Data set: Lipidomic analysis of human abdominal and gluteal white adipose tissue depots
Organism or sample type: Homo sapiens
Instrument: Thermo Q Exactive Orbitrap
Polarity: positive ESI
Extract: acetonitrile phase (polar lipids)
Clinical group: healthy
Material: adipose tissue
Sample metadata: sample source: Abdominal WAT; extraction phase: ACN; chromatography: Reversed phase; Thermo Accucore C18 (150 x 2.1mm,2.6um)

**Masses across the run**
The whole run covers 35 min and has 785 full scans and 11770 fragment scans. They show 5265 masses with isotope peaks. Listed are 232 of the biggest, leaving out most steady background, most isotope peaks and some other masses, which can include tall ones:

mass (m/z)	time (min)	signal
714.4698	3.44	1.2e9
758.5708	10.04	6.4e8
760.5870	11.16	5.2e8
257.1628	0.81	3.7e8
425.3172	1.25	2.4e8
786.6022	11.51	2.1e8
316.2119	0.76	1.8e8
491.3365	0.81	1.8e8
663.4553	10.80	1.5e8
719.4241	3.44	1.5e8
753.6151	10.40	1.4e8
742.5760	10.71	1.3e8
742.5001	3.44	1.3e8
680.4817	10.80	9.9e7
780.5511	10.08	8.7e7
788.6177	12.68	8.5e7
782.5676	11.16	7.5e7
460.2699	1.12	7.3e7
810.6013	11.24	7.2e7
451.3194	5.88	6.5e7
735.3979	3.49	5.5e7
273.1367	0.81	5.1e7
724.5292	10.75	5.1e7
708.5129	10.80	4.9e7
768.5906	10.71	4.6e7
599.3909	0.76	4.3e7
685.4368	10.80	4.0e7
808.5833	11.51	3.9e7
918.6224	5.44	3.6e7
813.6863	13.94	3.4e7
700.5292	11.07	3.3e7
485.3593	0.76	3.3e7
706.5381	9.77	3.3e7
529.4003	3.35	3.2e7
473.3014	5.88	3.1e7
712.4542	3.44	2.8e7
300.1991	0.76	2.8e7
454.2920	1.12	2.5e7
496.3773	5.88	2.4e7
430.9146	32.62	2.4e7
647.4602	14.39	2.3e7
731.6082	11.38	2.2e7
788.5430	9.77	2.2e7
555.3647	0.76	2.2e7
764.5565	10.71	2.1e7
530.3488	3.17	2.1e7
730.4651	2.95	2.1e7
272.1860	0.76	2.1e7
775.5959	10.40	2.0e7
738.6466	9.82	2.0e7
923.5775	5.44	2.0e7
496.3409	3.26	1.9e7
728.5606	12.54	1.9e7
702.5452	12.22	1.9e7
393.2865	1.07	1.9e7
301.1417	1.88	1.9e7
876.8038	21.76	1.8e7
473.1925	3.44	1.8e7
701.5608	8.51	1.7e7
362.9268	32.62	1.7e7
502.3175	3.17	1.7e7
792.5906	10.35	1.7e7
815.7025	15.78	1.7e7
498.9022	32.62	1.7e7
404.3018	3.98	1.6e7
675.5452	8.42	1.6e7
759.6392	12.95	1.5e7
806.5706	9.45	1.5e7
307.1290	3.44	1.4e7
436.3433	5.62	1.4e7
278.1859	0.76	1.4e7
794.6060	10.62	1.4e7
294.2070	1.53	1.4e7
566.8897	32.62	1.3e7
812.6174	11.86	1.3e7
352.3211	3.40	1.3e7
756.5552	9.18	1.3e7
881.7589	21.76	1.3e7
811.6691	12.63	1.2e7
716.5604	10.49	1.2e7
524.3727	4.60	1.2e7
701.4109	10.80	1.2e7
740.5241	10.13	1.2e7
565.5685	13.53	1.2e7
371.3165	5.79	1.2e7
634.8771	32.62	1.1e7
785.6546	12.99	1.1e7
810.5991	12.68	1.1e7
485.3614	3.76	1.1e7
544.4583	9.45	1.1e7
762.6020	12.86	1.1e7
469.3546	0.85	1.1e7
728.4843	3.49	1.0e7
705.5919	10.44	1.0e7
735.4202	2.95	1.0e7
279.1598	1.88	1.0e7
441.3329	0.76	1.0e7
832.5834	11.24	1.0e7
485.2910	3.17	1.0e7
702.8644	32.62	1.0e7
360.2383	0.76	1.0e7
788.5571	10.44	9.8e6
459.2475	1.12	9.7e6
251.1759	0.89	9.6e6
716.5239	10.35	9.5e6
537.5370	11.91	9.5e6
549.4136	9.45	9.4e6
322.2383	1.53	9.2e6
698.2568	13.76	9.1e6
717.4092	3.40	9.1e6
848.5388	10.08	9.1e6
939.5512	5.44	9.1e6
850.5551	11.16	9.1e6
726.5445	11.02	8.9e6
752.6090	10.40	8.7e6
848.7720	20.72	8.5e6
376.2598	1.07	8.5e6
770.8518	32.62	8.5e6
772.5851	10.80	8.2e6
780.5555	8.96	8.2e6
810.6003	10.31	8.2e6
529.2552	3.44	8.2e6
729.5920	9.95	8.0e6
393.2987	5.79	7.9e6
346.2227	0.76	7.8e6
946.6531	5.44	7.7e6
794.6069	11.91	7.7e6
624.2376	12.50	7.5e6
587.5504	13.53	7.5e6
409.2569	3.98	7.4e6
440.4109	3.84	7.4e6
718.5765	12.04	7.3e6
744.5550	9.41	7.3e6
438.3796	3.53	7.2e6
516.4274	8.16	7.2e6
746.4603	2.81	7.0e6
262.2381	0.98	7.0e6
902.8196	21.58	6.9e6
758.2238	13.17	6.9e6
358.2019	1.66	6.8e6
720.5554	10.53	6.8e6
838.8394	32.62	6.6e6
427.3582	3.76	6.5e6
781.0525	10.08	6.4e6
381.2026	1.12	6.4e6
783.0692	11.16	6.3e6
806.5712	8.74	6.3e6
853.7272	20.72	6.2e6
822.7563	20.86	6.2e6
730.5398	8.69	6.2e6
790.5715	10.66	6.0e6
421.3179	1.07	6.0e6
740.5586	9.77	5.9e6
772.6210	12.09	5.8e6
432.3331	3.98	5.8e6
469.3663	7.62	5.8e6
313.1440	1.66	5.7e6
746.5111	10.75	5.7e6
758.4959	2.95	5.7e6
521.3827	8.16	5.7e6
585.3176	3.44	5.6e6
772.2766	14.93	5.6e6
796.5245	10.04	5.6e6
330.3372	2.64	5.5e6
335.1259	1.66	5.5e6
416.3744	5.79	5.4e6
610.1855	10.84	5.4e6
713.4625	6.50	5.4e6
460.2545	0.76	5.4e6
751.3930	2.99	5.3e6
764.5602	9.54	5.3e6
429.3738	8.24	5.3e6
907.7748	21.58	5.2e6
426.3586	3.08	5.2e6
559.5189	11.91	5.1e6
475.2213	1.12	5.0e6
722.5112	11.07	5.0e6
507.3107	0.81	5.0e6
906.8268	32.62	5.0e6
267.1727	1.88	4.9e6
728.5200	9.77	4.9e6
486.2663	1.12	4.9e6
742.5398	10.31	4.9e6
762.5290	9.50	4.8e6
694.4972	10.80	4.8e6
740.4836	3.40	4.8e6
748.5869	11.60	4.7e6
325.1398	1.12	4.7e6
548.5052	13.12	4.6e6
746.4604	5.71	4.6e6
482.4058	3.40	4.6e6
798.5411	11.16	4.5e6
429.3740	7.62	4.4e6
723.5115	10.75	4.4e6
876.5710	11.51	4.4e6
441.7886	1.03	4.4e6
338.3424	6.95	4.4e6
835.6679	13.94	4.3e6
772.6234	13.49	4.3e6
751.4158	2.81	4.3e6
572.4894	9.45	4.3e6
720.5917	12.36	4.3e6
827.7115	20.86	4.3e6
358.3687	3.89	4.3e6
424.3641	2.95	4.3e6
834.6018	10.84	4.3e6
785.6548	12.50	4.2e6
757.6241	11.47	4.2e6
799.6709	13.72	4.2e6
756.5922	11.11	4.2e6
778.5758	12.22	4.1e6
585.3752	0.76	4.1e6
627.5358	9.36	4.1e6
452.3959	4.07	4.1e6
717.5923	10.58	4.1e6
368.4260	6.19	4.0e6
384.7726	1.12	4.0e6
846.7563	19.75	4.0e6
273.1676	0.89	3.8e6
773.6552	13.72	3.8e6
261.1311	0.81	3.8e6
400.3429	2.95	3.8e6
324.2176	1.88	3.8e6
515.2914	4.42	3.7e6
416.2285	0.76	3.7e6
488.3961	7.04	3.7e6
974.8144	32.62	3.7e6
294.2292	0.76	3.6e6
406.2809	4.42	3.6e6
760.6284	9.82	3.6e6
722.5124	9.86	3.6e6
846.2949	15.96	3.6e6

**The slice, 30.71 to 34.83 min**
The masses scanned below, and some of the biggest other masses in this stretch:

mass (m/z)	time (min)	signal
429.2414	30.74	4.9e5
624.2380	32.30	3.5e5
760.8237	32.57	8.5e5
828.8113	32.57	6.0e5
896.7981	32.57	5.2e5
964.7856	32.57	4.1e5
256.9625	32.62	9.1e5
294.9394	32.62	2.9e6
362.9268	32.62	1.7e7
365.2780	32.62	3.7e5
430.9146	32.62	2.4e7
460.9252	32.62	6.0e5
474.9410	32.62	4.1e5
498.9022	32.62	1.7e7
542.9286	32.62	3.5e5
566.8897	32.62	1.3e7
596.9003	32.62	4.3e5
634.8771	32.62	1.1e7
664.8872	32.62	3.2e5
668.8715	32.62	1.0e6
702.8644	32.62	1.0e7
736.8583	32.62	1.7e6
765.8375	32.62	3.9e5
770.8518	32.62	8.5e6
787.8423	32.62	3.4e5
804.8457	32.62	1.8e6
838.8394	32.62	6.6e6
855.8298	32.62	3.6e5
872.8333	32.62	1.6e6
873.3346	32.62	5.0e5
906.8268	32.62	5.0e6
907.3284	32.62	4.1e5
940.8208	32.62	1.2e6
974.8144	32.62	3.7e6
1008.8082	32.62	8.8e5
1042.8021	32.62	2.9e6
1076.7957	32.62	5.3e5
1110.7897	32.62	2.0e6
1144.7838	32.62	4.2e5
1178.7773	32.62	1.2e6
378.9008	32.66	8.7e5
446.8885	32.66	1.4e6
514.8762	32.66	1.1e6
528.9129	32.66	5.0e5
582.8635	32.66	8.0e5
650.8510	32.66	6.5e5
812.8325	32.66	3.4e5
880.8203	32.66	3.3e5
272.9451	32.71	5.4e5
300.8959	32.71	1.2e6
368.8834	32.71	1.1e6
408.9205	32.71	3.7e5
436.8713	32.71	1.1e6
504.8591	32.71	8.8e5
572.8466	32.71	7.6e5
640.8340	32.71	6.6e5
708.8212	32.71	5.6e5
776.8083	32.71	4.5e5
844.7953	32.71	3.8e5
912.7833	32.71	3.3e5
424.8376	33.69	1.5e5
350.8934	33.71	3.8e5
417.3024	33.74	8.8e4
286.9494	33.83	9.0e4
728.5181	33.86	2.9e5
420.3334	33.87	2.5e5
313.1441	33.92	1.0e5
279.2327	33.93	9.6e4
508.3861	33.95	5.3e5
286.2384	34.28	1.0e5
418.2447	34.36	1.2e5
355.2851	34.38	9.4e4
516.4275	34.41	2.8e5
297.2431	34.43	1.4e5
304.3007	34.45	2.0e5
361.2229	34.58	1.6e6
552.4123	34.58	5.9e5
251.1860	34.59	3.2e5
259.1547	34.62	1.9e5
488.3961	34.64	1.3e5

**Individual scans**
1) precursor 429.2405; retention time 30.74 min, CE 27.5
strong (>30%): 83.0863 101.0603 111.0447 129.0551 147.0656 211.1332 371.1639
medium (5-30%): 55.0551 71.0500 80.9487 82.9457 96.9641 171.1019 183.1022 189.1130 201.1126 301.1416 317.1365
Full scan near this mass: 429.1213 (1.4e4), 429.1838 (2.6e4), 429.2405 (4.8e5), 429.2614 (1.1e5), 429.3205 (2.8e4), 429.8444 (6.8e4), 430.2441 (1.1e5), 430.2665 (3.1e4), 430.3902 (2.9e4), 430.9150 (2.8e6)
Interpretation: Likely magnesium adduct ion: MgC14H37N4O9+. Estimated probability 0.75.

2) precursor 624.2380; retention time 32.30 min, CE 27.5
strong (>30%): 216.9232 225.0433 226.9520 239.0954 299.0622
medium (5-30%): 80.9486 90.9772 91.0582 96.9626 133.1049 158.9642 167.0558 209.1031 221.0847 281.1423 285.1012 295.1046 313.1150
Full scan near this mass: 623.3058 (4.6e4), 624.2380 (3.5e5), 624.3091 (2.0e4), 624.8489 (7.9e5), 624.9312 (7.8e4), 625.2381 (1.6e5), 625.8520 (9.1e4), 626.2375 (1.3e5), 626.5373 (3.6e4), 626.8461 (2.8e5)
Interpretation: Reads as siloxane background ion. Estimated probability 0.95.

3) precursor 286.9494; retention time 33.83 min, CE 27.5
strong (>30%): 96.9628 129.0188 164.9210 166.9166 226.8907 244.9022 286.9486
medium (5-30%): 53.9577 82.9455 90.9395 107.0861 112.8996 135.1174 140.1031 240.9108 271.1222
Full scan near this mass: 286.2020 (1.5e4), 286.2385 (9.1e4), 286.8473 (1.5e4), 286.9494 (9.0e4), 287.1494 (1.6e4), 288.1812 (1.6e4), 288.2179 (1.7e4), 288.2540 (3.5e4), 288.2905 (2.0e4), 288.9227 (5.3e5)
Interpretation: Reads as inorganic or metal-containing ion. Estimated probability 0.65. The spectrum may be mixed.

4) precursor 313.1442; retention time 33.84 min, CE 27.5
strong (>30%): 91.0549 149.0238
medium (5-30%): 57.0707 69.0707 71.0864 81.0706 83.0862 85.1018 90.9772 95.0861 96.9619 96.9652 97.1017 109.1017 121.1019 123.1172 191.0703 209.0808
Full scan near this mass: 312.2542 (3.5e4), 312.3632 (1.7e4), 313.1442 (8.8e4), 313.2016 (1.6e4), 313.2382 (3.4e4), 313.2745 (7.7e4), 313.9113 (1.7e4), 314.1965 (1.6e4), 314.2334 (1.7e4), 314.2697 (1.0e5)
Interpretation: C19H21O4+; most likely C19H20O4 as [M+H]+. No structure assigned. This scan alone may not settle the call. Estimated probability 0.87. The spectrum may be mixed.
Peak formulas, by exact mass:
  209.0808 C11H13O4+
  191.0703 C11H11O3+
  149.0238 C8H5O3+
  123.1172 C9H15+
  121.1019 C9H13+
  109.1017 C8H13+
  97.1017 C7H13+
  95.0861 C7H11+
  91.0549 C7H7+
  85.1018 C6H13+
  83.0862 C6H11+
  81.0706 C6H9+
  71.0864 C5H11+
  69.0707 C5H9+
  57.0707 C4H9+
Ranked candidates for C19H20O4 [M+H]+:
  1-phenylpropyl 3-(4-hydroxy-3-methoxyphenyl)prop-2-enoate, CCC(OC(=O)C=Cc1ccc(O)c(OC)c1)c1ccccc1: 0.05
  [(1R)-1-phenylpropyl] (2S)-2-acetyloxy-2-phenylacetate, CCC(OC(=O)C(OC(C)=O)c1ccccc1)c1ccccc1: 0.04
  Benzyl butyl phthalate, CCCCOC(=O)c1ccccc1C(=O)OCc1ccccc1: 0.03
  not listed: 0.88

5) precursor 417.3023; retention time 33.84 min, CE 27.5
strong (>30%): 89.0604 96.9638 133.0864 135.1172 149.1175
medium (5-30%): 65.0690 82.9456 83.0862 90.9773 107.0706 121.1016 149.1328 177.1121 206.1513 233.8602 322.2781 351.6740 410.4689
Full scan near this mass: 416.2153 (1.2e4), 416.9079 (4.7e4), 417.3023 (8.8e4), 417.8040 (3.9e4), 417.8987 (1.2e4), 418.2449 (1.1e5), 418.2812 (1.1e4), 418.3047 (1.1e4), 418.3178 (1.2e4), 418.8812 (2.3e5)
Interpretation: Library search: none. No formula scored well. Fragments with one fitting formula: 149.1328 C11H17+, 149.1175 C7H17O3+, 135.1172 C10H15+, 133.0864 C6H13O3+, 121.1016 C9H13+, 107.0706 C4H11O3+, 89.0604 C4H9O2+, 83.0862 C6H11+. Commonly read as 133.0864 (polyethylene glycol unit), 89.0604 (polyethylene glycol unit), though other structures fit.

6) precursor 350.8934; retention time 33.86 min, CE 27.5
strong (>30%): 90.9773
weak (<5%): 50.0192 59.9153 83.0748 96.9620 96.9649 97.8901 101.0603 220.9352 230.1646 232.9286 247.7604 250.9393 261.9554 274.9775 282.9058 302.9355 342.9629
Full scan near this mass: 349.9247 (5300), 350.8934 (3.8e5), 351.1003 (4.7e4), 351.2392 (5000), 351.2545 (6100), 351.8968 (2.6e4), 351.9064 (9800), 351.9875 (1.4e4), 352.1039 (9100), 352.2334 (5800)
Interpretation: Reads as inorganic or metal-containing ion. Estimated probability 0.80.

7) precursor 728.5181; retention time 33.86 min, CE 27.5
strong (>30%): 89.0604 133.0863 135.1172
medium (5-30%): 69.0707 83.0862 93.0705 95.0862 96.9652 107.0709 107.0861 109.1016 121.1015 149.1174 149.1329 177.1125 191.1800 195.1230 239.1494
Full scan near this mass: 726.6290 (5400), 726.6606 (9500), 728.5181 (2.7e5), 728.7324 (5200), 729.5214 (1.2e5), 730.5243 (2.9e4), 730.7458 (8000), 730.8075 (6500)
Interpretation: Tentative composition C36H74NO13+. This spectrum alone may not be enough to confirm it. Estimated probability 0.81.
Peak formulas, by exact mass:
  239.1494 C10H23O6+
  195.1230 C8H19O5+
  191.1800 C14H23+
  177.1125 C8H17O4+
  149.1329 C11H17+
  149.1174 C7H17O3+
  135.1172 C10H15+
  133.0863 C6H13O3+
  121.1015 C9H13+
  109.1016 C8H13+
  107.0861 C8H11+
  107.0709 C4H11O3+
  95.0862 C7H11+
  93.0705 C7H9+
  89.0604 C4H9O2+
  83.0862 C6H11+
  69.0707 C5H9+
Ranked candidates for C36H70O13 [M+NH4]+:
  CCCCCCCCCC(=O)OCCOCCOCCOCCOCCOCCOCCOCCOCCOCCOC(=O)CCCCC: 0.12
  CCCCC(CC)C(=O)OCCOCCOCCOCCOCCOCCOCCOCCOCCOCCOC(=O)C(CC)CCCC: 0.08
  CCCCCCCC(=O)OCCOCCOCCOCCOCCOCCOCCOCCOCCOCCOC(=O)C(CC)CCCC: 0.04
  not listed: 0.76

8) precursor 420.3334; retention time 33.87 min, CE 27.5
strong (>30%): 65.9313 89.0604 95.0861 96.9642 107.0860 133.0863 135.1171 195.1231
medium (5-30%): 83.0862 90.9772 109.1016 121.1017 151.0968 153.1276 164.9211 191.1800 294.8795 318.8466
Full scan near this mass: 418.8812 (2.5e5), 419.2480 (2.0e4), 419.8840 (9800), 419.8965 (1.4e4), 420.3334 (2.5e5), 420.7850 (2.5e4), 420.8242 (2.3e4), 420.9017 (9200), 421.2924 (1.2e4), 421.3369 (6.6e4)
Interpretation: C22H46NO6+; most likely C22H42O6 as [M+NH4]+. No structure assigned. This scan alone may not settle the call. Estimated probability 0.83.
Peak formulas, by exact mass:
  195.1231 C8H19O5+
  191.1800 C14H23+
  153.1276 C10H17O+
  151.0968 C6H15O4+
  135.1171 C10H15+
  121.1017 C9H13+
  109.1016 C8H13+
  107.0860 C8H11+
  95.0861 C7H11+
  83.0862 C6H11+

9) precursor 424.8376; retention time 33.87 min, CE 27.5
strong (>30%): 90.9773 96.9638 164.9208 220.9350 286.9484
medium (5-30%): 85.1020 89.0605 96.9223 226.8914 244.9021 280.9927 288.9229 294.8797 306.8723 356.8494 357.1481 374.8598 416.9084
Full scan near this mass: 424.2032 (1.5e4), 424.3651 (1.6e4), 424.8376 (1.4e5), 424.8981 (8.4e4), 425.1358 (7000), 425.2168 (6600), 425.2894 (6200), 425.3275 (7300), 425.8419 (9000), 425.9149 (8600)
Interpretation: Reads as inorganic or metal-containing ion. Estimated probability 0.80.

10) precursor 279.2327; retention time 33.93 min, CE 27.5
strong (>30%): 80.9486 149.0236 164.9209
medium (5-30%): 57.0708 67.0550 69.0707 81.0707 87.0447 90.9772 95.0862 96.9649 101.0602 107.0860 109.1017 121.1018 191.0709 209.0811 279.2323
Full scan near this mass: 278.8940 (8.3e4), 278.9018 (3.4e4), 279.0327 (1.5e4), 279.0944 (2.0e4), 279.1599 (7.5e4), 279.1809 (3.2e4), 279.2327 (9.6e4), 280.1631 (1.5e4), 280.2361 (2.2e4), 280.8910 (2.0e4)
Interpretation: Tentative composition C18H31O2+. Much of the strong signal is not assigned to this ion. The spectrum may be mixed.

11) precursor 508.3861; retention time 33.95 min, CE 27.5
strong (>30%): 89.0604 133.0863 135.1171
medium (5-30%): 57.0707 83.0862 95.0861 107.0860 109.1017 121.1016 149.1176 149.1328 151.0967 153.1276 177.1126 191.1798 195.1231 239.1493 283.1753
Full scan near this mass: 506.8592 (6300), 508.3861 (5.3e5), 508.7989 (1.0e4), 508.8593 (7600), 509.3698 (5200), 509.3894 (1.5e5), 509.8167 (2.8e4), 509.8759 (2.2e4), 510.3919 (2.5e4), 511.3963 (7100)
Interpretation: C26H54NO8+; most likely C26H50O8 as [M+NH4]+. No structure assigned. Estimated probability 0.78.
Peak formulas, by exact mass:
  283.1753 C12H27O7+
  239.1493 C10H23O6+
  195.1231 C8H19O5+
  191.1798 C14H23+
  177.1126 C8H17O4+
  153.1276 C10H17O+
  151.0967 C6H15O4+
  149.1328 C11H17+
  149.1176 C7H17O3+
  135.1171 C10H15+
  133.0863 C6H13O3+
  121.1016 C9H13+
  109.1017 C8H13+
  107.0860 C8H11+
  95.0861 C7H11+
  89.0604 C4H9O2+
  83.0862 C6H11+
  57.0707 C4H9+

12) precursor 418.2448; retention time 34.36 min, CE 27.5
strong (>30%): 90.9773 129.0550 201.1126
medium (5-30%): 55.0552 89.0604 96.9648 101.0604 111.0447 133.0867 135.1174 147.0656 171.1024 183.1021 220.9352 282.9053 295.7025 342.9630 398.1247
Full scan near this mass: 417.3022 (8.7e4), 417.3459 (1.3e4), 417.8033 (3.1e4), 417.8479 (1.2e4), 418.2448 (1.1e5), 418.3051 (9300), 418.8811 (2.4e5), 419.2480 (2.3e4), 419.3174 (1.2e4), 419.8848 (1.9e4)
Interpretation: Ion formula C20H36NO8+; adduct and structure open. Estimated probability 0.99.
Peak formulas, by exact mass:
  201.1126 C10H17O4+
  183.1021 C10H15O3+
  171.1024 C9H15O3+
  147.0656 C6H11O4+
  135.1174 C10H15+
  133.0867 C6H13O3+
  129.0550 C6H9O3+
  111.0447 C6H7O2+
  101.0604 C5H9O2+
  89.0604 C4H9O2+
  55.0552 C4H7+

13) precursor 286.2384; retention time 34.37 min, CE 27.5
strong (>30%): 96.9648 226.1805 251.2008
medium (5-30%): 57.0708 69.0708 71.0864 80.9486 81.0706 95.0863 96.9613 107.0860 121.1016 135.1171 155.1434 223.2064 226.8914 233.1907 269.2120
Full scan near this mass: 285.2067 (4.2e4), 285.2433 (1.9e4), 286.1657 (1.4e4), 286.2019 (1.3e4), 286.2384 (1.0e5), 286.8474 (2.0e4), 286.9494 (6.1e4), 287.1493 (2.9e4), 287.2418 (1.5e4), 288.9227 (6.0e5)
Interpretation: Ion formula C16H32NO3+; adduct and structure open. Estimated probability 0.97.
Peak formulas, by exact mass:
  269.2120 C16H29O3+ loss of NH3
  251.2008 C16H27O2+ loss of H2O + NH3
  233.1907 C16H25O+ loss of 2 H2O + NH3
  226.1805 C13H24NO2+ loss of C3H8O
  223.2064 C15H27O+ loss of CH5NO2
  155.1434 C10H19O+
  135.1171 C10H15+
  121.1016 C9H13+
  107.0860 C8H11+
  95.0863 C7H11+
  81.0706 C6H9+
  71.0864 C5H11+
  69.0708 C5H9+
  57.0708 C4H9+

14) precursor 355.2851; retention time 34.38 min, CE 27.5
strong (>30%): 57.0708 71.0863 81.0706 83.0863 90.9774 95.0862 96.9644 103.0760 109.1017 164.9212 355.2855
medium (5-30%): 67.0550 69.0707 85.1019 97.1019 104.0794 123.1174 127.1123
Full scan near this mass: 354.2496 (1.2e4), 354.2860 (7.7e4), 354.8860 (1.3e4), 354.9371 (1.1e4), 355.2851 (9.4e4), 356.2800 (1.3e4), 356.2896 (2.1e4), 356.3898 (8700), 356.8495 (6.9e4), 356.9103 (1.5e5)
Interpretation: Ion formula C21H39O4+; adduct and structure open. May be an in-source fragment. Estimated probability 1.00.
Peak formulas, by exact mass:
  355.2855 precursor
  127.1123 C8H15O+
  123.1174 C9H15+
  109.1017 C8H13+
  103.0760 C5H11O2+
  97.1019 C7H13+
  95.0862 C7H11+
  85.1019 C6H13+
  83.0863 C6H11+
  81.0706 C6H9+
  71.0863 C5H11+
  69.0707 C5H9+
  67.0550 C5H7+
  57.0708 C4H9+

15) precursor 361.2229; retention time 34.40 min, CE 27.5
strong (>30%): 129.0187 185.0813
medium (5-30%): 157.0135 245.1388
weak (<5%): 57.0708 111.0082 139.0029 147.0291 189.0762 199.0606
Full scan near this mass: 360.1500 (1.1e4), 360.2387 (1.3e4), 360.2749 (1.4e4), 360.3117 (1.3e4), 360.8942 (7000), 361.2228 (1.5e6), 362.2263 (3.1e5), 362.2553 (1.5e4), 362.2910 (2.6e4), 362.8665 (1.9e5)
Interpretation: Neutral formula C18H32O7 ([M+H]+); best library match Tributyl citrate, SMILES CCCCOC(=O)CC(O)(CC(=O)OCCCC)C(=O)OCCCC.
Peak formulas, by exact mass:
  185.0813 C9H13O4+
  157.0135 C6H5O5+
  129.0187 C5H5O4+
  111.0082 C5H3O3+
  57.0708 C4H9+ (*CCCC)

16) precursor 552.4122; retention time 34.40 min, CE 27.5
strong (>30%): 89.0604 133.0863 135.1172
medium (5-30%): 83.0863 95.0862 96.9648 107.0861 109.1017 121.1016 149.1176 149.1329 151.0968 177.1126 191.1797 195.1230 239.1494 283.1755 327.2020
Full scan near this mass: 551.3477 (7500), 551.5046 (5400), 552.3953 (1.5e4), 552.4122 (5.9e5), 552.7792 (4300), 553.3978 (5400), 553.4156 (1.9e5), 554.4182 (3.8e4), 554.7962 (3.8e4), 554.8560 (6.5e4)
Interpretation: Tentative composition C28H58NO9+. Estimated probability 0.64.
Peak formulas, by exact mass:
  327.2020 C14H31O8+
  283.1755 C12H27O7+
  239.1494 C10H23O6+
  195.1230 C8H19O5+
  191.1797 C14H23+
  177.1126 C8H17O4+
  151.0968 C6H15O4+
  149.1329 C11H17+
  149.1176 C7H17O3+
  135.1172 C10H15+
  133.0863 C6H13O3+
  121.1016 C9H13+
  109.1017 C8H13+
  107.0861 C8H11+
  95.0862 C7H11+
  89.0604 C4H9O2+
  83.0863 C6H11+

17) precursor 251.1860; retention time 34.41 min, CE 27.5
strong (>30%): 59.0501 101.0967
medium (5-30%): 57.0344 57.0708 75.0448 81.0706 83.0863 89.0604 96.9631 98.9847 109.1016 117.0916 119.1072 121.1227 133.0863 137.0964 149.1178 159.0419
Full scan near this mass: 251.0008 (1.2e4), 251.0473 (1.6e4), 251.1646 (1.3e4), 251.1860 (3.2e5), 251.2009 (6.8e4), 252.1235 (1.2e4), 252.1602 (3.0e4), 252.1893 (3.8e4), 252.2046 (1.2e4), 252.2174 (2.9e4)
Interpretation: C12H27O5+; most likely C12H26O5 as [M+H]+. No structure assigned. Estimated probability 0.98.
Peak formulas, by exact mass:
  149.1178 C7H17O3+
  137.0964 C9H13O+
  133.0863 C6H13O3+
  119.1072 C6H15O2+
  117.0916 C6H13O2+
  109.1016 C8H13+
  101.0967 C6H13O+
  89.0604 C4H9O2+
  83.0863 C6H11+
  81.0706 C6H9+
  75.0448 C3H7O2+
  59.0501 C3H7O+
  57.0708 C4H9+
  57.0344 C3H5O+

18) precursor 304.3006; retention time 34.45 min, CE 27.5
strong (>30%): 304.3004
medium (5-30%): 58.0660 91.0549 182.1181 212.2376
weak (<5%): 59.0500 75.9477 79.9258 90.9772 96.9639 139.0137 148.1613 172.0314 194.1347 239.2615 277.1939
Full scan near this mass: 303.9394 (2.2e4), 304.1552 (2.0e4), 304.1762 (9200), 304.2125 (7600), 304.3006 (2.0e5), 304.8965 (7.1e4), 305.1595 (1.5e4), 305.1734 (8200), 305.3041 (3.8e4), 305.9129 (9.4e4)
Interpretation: [M]+ of C21H38N: Benzododecinium, CCCCCCCCCCCC[N+](C)(C)Cc1ccccc1, or an isomer much like it. Estimated probability 0.97.
Peak formulas, by exact mass:
  304.3004 precursor
  212.2376 C14H30N+ loss of C7H8
  91.0549 C7H7+
  58.0660 C3H8N+

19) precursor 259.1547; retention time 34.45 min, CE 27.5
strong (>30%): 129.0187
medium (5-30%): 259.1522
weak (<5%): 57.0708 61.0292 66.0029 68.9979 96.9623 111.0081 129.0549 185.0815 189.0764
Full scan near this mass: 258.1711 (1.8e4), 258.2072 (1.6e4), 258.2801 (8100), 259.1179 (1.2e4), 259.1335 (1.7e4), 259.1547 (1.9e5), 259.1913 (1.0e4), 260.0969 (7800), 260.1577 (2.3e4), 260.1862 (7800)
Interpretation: C13H23O5+; most likely C13H22O5 as [M+H]+. No structure assigned. Estimated probability 0.97.
Peak formulas, by exact mass:
  259.1522 precursor
  129.0187 C5H5O4+
  57.0708 C4H9+
Ranked candidates for C13H22O5 [M+H]+:
  bis(2-methylpropyl) 3-oxopentanedioate, CC(C)COC(=O)CC(=O)CC(=O)OCC(C)C: 0.07
  dibutyl 3-oxopentanedioate, CCCCOC(=O)CC(=O)CC(=O)OCCCC: 0.07
  dibutyl 2-acetylpropanedioate, CCCCOC(=O)C(C(C)=O)C(=O)OCCCC: 0.06
  bis(2-methylpropyl) 2-acetylpropanedioate, CC(=O)C(C(=O)OCC(C)C)C(=O)OCC(C)C: 0.05
  not listed: 0.75

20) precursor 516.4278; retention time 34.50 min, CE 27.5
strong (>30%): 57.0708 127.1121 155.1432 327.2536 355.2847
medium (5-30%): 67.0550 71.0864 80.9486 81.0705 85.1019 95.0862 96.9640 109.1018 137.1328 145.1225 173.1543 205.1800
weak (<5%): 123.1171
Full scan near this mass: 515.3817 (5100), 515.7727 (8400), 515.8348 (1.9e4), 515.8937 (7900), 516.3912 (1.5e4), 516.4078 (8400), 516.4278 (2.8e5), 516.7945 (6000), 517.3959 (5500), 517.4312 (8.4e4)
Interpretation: C29H58NO6+; most likely C29H54O6 as [M+NH4]+. No structure assigned. Estimated probability 0.99.
Peak formulas, by exact mass:
  355.2847 C21H39O4+
  327.2536 C19H35O4+
  205.1800 C11H25O3+
  173.1543 C10H21O2+
  155.1432 C10H19O+
  145.1225 C8H17O2+
  137.1328 C10H17+
  127.1121 C8H15O+
  123.1171 C9H15+
  109.1018 C8H13+
  95.0862 C7H11+
  85.1019 C6H13+
  81.0705 C6H9+
  71.0864 C5H11+
  67.0550 C5H7+
  57.0708 C4H9+

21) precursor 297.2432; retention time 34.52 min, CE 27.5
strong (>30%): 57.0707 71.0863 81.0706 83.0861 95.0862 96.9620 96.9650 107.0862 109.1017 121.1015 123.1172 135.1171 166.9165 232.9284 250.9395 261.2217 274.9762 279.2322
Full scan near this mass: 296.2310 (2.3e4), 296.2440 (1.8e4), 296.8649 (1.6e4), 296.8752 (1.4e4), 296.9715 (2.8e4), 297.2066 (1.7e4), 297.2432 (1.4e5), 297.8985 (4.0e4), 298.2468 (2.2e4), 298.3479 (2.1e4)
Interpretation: Ion formula C18H33O3+; adduct and structure open. Estimated probability 1.00.
Peak formulas, by exact mass:
  279.2322 C18H31O2+ loss of H2O
  261.2217 C18H29O+ loss of 2 H2O
  135.1171 C10H15+
  123.1172 C9H15+
  121.1015 C9H13+
  109.1017 C8H13+
  107.0862 C8H11+
  95.0862 C7H11+
  83.0861 C6H11+
  81.0706 C6H9+
  71.0863 C5H11+
  57.0707 C4H9+

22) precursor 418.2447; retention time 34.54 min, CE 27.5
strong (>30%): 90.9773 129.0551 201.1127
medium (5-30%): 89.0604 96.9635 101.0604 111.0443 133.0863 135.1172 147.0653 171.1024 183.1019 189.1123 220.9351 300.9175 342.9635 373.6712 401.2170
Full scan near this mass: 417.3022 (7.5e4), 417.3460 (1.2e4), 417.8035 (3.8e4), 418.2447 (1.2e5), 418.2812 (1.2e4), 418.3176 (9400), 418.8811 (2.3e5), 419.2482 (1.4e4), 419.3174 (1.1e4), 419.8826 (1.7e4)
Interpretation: Ion formula C20H36NO8+; adduct and structure open. Estimated probability 0.99.
Peak formulas, by exact mass:
  201.1127 C10H17O4+
  189.1123 C9H17O4+
  183.1019 C10H15O3+
  171.1024 C9H15O3+
  147.0653 C6H11O4+
  135.1172 C10H15+
  133.0863 C6H13O3+
  129.0551 C6H9O3+
  111.0443 C6H7O2+
  101.0604 C5H9O2+
  89.0604 C4H9O2+

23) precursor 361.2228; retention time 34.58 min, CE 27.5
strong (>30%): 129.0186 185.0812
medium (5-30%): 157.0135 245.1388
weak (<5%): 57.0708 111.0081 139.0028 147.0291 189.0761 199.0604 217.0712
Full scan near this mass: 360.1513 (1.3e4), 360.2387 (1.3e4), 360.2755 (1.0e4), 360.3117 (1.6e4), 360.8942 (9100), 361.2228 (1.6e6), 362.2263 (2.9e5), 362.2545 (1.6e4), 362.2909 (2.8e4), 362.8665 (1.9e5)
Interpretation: C18H32O7, seen as [M+H]+. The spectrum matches Tributyl citrate, CCCCOC(=O)CC(O)(CC(=O)OCCCC)C(=O)OCCCC (MSI level 2).
Peak formulas, by exact mass:
  185.0812 C9H13O4+
  157.0135 C6H5O5+
  129.0186 C5H5O4+
  111.0081 C5H3O3+
  57.0708 C4H9+ (*CCCC)

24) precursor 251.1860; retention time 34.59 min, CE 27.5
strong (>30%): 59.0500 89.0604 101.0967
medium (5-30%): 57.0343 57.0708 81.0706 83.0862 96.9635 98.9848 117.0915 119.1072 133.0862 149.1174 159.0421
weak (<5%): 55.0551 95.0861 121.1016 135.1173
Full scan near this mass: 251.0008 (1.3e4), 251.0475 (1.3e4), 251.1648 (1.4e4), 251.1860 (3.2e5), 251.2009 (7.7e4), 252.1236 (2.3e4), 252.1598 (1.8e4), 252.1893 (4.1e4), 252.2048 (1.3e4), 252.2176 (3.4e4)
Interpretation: C12H27O5+; most likely C12H26O5 as [M+H]+. No structure assigned. Estimated probability 0.98.
Peak formulas, by exact mass:
  149.1174 C7H17O3+
  133.0862 C6H13O3+
  121.1016 C9H13+
  119.1072 C6H15O2+
  117.0915 C6H13O2+
  101.0967 C6H13O+
  95.0861 C7H11+
  89.0604 C4H9O2+
  83.0862 C6H11+
  81.0706 C6H9+
  59.0500 C3H7O+
  57.0708 C4H9+
  57.0343 C3H5O+
  55.0551 C4H7+

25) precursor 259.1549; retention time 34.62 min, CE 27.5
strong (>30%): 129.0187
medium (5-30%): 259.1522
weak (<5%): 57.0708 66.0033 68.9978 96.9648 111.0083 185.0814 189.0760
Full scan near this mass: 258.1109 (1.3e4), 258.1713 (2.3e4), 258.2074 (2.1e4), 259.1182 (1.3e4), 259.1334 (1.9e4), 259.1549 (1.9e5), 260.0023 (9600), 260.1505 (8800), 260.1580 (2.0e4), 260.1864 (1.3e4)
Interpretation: C13H23O5+; most likely C13H22O5 as [M+H]+. No structure assigned. Estimated probability 0.97.
Peak formulas, by exact mass:
  259.1522 precursor
  129.0187 C5H5O4+
  57.0708 C4H9+
Ranked candidates for C13H22O5 [M+H]+:
  bis(2-methylpropyl) 3-oxopentanedioate, CC(C)COC(=O)CC(=O)CC(=O)OCC(C)C: 0.07
  dibutyl 3-oxopentanedioate, CCCCOC(=O)CC(=O)CC(=O)OCCCC: 0.07
  dibutyl 2-acetylpropanedioate, CCCCOC(=O)C(C(C)=O)C(=O)OCCCC: 0.06
  bis(2-methylpropyl) 2-acetylpropanedioate, CC(=O)C(C(=O)OCC(C)C)C(=O)OCC(C)C: 0.05
  not listed: 0.75

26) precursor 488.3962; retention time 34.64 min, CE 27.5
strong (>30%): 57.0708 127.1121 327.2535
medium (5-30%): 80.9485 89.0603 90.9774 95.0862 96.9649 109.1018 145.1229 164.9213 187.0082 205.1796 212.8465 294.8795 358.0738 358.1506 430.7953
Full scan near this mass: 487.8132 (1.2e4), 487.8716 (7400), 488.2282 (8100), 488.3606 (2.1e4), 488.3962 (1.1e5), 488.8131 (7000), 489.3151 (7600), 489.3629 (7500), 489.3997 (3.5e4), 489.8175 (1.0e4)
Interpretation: Tentative composition C27H54NO6+.
Peak formulas, by exact mass:
  327.2535 C19H35O4+
  205.1796 C11H25O3+
  145.1229 C8H17O2+
  127.1121 C8H15O+
  109.1018 C8H13+
  95.0862 C7H11+
  57.0708 C4H9+

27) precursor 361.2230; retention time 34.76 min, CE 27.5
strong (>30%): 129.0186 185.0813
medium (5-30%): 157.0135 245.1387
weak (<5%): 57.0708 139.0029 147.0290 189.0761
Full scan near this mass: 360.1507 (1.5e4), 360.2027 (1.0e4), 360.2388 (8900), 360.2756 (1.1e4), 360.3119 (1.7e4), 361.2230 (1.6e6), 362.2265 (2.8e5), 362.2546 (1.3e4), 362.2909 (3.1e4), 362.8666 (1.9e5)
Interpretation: [M+H]+, C18H32O7, C(CC)COC(=O)C(O)(CC(=O)OCCCC)CC(=O)OCCCC, Tributyl citrate [level 2].
Peak formulas, by exact mass:
  185.0813 C9H13O4+
  157.0135 C6H5O5+
  129.0186 C5H5O4+
  57.0708 C4H9+ (*CCCC)

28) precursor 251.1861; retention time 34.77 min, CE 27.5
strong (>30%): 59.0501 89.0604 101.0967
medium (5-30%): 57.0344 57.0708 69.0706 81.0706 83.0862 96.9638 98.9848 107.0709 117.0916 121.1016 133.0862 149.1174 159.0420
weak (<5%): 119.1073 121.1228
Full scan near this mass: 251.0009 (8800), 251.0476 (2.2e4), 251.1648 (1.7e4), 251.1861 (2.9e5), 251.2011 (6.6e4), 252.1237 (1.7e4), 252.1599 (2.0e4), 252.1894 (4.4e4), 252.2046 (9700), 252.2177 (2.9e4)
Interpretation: C12H27O5+; most likely C12H26O5 as [M+H]+. No structure assigned. Estimated probability 0.98.
Peak formulas, by exact mass:
  149.1174 C7H17O3+
  133.0862 C6H13O3+
  121.1016 C9H13+
  119.1073 C6H15O2+
  117.0916 C6H13O2+
  107.0709 C4H11O3+
  101.0967 C6H13O+
  89.0604 C4H9O2+
  83.0862 C6H11+
  81.0706 C6H9+
  69.0706 C5H9+
  59.0501 C3H7O+
  57.0708 C4H9+
  57.0344 C3H5O+

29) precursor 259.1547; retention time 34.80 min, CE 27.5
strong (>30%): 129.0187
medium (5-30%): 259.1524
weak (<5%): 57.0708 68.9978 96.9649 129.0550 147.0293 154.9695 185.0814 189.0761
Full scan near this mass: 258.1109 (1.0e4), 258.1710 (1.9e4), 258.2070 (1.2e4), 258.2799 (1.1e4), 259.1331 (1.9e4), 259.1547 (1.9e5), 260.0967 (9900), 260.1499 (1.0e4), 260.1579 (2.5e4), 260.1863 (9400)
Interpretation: C13H23O5+; most likely C13H22O5 as [M+H]+. No structure assigned. Estimated probability 0.97.
Peak formulas, by exact mass:
  259.1524 precursor
  185.0814 C9H13O4+ loss of C4H10O
  129.0187 C5H5O4+
  57.0708 C4H9+
Ranked candidates for C13H22O5 [M+H]+:
  bis(2-methylpropyl) 3-oxopentanedioate, CC(C)COC(=O)CC(=O)CC(=O)OCC(C)C: 0.07
  dibutyl 3-oxopentanedioate, CCCCOC(=O)CC(=O)CC(=O)OCCCC: 0.07
  dibutyl 2-acetylpropanedioate, CCCCOC(=O)C(C(C)=O)C(=O)OCCCC: 0.06
  bis(2-methylpropyl) 2-acetylpropanedioate, CC(=O)C(C(=O)OCC(C)C)C(=O)OCC(C)C: 0.05
  not listed: 0.75

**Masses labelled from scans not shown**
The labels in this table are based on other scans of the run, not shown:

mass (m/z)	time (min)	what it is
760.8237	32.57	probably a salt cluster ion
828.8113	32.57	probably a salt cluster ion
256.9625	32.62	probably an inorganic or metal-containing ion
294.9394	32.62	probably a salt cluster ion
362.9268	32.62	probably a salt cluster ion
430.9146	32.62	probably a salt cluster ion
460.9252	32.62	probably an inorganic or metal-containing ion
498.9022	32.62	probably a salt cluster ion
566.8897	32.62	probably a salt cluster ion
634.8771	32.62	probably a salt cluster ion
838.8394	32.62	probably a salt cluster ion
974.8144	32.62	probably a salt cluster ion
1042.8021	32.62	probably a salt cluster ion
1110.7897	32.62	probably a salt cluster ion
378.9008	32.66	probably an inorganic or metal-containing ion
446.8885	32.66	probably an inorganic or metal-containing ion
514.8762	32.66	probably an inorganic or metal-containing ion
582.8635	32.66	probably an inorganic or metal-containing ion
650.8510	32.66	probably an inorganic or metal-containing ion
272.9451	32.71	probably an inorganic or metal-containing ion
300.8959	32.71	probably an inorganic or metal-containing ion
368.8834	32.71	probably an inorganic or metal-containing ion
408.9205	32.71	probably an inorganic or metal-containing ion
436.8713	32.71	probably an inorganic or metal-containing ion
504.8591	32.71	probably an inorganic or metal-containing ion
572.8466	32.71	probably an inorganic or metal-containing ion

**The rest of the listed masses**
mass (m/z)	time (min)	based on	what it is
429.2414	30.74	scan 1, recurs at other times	probably a magnesium adduct ion (perhaps background, or a peak's tail)
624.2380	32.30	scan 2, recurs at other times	probably a siloxane background ion (perhaps background, or a peak's tail)
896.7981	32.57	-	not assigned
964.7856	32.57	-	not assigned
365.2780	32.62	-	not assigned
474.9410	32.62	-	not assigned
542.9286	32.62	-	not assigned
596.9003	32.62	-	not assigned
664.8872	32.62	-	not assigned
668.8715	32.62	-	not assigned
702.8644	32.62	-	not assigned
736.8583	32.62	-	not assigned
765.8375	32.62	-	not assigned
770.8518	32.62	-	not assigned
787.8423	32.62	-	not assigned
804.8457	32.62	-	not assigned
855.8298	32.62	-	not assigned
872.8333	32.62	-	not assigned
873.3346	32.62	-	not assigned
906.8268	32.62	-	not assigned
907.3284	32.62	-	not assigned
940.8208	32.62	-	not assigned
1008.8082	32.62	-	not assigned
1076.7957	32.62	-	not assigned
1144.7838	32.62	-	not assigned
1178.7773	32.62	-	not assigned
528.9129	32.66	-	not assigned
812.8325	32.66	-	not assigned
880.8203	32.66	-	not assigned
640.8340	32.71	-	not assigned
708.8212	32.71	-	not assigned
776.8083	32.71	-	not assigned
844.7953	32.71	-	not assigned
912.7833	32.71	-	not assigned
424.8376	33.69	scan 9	probably an inorganic or metal-containing ion
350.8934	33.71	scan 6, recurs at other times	probably an inorganic or metal-containing ion (perhaps background, or a peak's tail)
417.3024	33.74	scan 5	not assigned
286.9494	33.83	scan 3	probably an inorganic or metal-containing ion
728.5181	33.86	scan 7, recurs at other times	tentatively C36H74NO13+ (perhaps background, or a peak's tail)
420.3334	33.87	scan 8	probably C22H42O6 [M+NH4]+
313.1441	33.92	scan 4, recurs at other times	probably C19H20O4 [M+H]+ (the spectrum may be mixed) (perhaps background, or a peak's tail)
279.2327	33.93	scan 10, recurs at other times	tentatively C18H31O2+ (the spectrum may be mixed) (perhaps background, or a peak's tail)
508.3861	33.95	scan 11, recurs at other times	probably C26H50O8 [M+NH4]+ (perhaps background, or a peak's tail)
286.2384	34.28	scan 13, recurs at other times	C16H32NO3+ (perhaps background, or a peak's tail)
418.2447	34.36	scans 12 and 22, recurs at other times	C20H36NO8+ (perhaps background, or a peak's tail)
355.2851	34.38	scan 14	C21H39O4+
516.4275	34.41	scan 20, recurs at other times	probably C29H54O6 [M+NH4]+ (perhaps background, or a peak's tail)
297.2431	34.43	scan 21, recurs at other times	C18H33O3+ (perhaps background, or a peak's tail)
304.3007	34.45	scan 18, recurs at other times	Benzododecinium or an isomer, C21H38N [M]+, usually a lab contaminant (perhaps background, or a peak's tail)
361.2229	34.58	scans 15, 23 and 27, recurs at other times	putatively Tributyl citrate, C18H32O7 [M+H]+, usually a lab contaminant (perhaps background, or a peak's tail)
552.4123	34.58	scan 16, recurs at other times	tentatively C28H58NO9+ (perhaps background, or a peak's tail)
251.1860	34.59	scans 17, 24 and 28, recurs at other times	probably C12H26O5 [M+H]+ (perhaps background, or a peak's tail)
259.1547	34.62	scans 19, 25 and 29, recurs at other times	probably C13H22O5 [M+H]+ (perhaps background, or a peak's tail)
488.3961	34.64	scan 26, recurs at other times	tentatively C27H54NO6+ (perhaps background, or a peak's tail)